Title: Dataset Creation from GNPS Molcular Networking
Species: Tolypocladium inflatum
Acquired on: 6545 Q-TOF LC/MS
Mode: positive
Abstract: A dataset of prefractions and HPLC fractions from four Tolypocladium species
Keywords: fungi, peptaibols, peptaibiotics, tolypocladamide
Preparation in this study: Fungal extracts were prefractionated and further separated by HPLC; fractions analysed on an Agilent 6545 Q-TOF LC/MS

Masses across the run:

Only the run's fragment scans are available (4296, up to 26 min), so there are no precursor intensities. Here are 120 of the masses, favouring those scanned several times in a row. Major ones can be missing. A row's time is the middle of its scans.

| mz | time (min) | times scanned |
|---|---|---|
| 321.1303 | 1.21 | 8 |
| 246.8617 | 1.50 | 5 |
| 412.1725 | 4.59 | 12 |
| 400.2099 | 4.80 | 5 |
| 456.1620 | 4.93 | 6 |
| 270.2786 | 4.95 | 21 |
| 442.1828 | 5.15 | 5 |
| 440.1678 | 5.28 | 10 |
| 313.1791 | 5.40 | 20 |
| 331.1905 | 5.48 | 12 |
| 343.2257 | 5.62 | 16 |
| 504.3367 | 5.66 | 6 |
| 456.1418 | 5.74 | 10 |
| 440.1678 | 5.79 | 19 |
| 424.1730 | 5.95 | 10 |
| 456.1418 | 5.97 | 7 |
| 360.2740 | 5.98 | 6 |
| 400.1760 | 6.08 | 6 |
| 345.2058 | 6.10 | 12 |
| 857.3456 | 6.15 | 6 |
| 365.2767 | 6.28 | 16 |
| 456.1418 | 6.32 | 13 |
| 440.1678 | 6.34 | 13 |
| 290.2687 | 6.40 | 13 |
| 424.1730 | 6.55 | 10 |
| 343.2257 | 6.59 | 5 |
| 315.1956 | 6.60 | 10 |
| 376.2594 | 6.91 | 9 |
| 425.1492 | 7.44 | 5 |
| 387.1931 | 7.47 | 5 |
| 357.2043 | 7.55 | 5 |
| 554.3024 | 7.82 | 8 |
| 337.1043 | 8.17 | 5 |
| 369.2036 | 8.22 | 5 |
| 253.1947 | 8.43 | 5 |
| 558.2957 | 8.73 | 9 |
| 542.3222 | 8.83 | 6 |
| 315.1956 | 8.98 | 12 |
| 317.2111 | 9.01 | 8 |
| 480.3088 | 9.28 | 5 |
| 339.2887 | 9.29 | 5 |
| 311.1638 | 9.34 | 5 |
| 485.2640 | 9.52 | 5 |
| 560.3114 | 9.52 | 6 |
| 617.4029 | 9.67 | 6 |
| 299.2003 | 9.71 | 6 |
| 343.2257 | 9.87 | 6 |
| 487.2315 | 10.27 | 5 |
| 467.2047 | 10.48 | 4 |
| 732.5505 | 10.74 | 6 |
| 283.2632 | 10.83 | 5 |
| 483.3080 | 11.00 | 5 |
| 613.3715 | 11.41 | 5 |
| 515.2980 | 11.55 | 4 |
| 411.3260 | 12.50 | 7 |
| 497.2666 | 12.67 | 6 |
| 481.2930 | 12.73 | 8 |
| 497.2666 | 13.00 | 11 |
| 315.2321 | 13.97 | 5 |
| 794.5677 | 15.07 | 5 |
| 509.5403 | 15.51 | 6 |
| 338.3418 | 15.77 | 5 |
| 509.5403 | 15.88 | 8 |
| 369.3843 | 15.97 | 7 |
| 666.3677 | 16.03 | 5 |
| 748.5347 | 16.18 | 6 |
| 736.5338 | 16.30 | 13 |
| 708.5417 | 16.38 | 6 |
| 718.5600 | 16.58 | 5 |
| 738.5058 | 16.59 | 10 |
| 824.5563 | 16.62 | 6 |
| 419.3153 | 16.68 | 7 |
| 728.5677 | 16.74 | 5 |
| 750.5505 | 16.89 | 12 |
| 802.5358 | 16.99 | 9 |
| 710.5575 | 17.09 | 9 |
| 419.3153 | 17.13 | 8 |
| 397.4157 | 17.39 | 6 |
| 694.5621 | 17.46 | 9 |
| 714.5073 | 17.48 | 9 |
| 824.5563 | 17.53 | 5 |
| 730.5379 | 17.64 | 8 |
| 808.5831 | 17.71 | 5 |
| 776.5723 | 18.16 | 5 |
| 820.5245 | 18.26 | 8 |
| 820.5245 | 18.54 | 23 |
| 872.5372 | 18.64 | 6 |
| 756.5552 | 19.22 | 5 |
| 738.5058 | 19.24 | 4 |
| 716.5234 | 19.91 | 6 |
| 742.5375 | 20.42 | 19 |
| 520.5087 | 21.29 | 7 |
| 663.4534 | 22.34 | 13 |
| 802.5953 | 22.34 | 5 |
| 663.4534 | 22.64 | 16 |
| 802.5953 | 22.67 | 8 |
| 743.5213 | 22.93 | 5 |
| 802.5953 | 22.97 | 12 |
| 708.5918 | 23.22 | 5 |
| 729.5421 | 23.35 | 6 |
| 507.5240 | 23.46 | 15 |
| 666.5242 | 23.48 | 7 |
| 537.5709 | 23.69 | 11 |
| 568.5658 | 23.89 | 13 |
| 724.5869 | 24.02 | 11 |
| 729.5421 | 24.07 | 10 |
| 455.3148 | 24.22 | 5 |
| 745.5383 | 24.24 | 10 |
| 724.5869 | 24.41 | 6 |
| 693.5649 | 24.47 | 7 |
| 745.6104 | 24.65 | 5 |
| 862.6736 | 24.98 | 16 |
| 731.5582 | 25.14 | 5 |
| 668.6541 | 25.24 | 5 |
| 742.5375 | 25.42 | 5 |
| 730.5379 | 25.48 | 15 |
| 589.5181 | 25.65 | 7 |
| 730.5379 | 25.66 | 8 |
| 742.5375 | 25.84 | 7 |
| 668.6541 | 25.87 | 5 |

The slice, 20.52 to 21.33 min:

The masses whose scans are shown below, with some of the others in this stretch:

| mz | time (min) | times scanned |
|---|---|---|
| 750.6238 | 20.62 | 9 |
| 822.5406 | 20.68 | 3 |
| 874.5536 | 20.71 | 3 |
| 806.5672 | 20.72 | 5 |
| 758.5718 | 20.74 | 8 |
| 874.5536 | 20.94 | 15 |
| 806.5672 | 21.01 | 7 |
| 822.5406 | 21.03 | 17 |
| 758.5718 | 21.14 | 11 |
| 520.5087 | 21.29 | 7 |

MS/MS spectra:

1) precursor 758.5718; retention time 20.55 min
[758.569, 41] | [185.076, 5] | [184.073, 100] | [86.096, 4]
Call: phosphatidylcholine; PC 34:2; C42H80NO8P; [M+H]+. Only the total of carbons and double bonds is known.

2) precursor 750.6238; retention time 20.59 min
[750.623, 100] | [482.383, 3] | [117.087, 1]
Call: Tentative composition C45H84NO7+. A better scan would help confirm this. (p = 0.88)

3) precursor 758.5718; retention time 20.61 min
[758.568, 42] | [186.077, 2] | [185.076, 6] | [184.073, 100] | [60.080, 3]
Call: phosphatidylcholine; PC 34:2; C42H80NO8P; [M+H]+. Only the total of carbons and double bonds is known.

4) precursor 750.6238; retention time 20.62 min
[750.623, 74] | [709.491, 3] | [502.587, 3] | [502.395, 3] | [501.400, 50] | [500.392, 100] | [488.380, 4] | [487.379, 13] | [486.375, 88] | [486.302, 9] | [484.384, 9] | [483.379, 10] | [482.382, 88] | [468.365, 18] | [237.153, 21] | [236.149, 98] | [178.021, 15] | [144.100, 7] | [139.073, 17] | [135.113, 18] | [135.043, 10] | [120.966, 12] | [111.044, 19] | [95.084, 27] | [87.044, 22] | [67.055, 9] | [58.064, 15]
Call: Tentative composition C45H84NO7+.

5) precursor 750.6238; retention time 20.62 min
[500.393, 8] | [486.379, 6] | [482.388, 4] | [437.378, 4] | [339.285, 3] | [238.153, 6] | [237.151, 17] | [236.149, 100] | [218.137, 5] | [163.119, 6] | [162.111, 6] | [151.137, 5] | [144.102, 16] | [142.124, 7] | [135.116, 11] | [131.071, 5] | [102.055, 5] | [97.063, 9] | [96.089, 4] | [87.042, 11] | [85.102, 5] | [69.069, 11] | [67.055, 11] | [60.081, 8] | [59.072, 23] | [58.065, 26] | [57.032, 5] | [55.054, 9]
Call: DGTS 35:2, C45H83NO7, [M+H]+; DGTS or DGTA betaine lipid by its class-specific fragments. Sum composition; the individual chains are not resolved.

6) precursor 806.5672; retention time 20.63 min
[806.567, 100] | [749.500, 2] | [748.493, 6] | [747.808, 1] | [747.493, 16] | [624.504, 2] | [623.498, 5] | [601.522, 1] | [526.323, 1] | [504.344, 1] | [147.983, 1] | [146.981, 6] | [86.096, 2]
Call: Tentative composition C44H82NNaO8P+.

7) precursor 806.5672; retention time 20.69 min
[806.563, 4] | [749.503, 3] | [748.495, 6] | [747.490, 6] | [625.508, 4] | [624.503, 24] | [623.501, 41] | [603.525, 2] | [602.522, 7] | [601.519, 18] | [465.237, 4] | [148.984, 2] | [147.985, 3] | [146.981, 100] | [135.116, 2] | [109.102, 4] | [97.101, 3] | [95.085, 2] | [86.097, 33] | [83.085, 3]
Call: Likely formula C44H82NO8P ([M+Na]+, ion C44H82NNaO8P+). (p = 0.81)

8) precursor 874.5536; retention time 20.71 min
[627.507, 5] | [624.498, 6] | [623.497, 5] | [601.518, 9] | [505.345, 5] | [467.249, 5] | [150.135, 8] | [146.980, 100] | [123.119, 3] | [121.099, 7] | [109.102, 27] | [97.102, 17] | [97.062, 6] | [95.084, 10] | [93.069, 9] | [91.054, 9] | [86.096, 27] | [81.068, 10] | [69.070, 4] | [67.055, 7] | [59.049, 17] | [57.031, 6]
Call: By mass alone: 91.054 C7H7+, 86.096 C5H12N+, 67.055 C5H7+, 59.049 C3H7O+. Possible markers: 86.096 (leucine or isoleucine immonium).

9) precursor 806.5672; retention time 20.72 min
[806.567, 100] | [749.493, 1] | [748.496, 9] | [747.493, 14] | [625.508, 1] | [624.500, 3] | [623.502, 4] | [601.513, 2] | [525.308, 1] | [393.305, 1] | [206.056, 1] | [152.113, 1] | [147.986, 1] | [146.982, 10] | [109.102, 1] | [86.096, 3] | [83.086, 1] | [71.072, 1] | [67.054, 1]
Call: Tentative composition C44H82NNaO8P+. (p = 0.74)

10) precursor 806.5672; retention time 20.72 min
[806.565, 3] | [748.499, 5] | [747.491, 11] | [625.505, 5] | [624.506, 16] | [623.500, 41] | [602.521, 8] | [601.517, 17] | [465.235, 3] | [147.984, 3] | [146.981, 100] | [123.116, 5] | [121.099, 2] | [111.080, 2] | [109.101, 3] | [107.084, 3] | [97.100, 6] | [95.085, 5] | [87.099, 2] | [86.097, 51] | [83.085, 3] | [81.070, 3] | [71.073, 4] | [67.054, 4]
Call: Tentative composition C44H82NNaO8P+. (p = 0.88)

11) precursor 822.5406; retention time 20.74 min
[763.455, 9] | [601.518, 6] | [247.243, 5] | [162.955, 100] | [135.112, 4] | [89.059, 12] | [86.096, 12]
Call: By mass alone: 89.059 C4H9O2+, 86.096 C5H12N+.

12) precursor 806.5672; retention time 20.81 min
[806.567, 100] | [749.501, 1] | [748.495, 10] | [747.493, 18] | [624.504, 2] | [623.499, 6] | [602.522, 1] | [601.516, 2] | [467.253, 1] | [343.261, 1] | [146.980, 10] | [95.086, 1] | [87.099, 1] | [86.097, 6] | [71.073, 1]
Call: Tentative composition C44H82NNaO8P+. (p = 0.74) Class: Glycerophospholipids.

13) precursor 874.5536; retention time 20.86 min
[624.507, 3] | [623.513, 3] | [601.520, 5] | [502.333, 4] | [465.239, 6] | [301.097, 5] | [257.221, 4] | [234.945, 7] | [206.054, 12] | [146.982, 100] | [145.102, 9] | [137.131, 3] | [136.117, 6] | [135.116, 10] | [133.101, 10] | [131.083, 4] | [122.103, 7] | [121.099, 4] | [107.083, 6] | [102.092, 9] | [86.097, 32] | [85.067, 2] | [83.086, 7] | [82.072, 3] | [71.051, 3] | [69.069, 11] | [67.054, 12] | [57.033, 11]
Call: By mass alone: 145.102 C11H13+, 133.101 C10H13+, 86.097 C5H12N+, 83.086 C6H11+, 69.069 C5H9+. Possible markers: 86.097 (leucine or isoleucine immonium).

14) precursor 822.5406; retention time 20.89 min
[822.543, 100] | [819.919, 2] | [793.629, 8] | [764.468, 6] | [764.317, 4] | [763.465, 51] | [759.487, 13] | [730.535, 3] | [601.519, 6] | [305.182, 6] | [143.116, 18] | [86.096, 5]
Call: Losses from the precursor: C3H9N to 763.465. By mass alone: 86.096 C5H12N+.

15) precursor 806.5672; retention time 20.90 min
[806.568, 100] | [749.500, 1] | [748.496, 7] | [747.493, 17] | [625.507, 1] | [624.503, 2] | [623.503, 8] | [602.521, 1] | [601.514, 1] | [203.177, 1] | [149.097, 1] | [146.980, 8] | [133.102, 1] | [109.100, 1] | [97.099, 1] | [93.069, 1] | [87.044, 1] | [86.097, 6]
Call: Tentative composition C44H82NNaO8P+. (p = 0.74)

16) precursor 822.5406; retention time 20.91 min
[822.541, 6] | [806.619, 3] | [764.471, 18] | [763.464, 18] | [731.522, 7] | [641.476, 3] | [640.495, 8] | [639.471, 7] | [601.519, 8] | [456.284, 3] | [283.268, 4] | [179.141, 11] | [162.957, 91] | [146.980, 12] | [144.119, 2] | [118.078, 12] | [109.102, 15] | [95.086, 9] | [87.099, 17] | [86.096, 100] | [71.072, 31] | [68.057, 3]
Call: By mass alone: 95.086 C7H11+, 86.096 C5H12N+. Possible markers: 86.096 (leucine or isoleucine immonium).

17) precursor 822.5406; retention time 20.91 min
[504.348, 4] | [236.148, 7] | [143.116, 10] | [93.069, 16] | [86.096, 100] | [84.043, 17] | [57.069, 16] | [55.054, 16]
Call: By mass alone: 93.069 C7H9+, 57.069 C4H9+, 55.054 C4H7+.

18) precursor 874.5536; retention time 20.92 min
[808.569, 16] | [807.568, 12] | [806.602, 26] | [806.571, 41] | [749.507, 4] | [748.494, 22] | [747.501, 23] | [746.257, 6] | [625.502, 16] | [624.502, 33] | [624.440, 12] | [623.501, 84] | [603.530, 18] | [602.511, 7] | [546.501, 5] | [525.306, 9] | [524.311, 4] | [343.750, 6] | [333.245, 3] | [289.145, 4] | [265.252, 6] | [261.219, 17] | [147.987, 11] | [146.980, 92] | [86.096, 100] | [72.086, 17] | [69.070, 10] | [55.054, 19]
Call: By mass alone: 86.096 C5H12N+, 69.070 C5H9+, 55.054 C4H7+. Possible markers: 86.096 (leucine or isoleucine immonium).

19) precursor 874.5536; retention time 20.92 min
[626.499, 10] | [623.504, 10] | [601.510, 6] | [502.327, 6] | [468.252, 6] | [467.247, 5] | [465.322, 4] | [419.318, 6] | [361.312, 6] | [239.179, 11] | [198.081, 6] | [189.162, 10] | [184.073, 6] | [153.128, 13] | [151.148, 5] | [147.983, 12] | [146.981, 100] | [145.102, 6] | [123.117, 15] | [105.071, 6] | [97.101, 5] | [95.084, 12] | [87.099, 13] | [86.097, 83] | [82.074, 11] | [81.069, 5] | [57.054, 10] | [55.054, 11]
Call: By mass alone: 153.128 C10H17O+, 151.148 C11H19+, 123.117 C9H15+, 86.097 C5H12N+, 55.054 C4H7+.

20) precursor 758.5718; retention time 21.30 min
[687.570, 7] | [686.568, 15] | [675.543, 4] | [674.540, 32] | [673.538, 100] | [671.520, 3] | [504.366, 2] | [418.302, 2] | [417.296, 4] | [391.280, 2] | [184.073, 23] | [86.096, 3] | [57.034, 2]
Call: The ion is C42H81NO8P+.

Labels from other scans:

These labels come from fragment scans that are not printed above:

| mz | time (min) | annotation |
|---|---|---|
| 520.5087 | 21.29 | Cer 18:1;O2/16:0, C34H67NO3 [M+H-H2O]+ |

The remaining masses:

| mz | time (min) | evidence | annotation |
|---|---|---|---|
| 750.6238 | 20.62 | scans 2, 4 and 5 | DGTS 35:2, C45H83NO7 [M+H]+ |
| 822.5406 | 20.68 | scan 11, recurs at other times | unassigned (perhaps background, or a peak's tail) |
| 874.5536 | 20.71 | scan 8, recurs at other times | unassigned (perhaps background, or a peak's tail) |
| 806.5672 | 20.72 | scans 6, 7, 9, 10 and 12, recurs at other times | probably C44H82NO8P [M+Na]+ (perhaps background, or a peak's tail) |
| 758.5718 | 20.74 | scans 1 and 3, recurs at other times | PC 34:2, C42H80NO8P [M+H]+ (perhaps background, or a peak's tail) |
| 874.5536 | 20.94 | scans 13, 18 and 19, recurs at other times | unassigned (perhaps background, or a peak's tail) |
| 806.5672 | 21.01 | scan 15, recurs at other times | tentatively C44H82NNaO8P+ (perhaps background, or a peak's tail) |
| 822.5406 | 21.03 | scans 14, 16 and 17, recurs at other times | unassigned (perhaps background, or a peak's tail) |
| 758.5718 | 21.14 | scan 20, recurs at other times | probably C42H81NO8P+ (perhaps background, or a peak's tail) |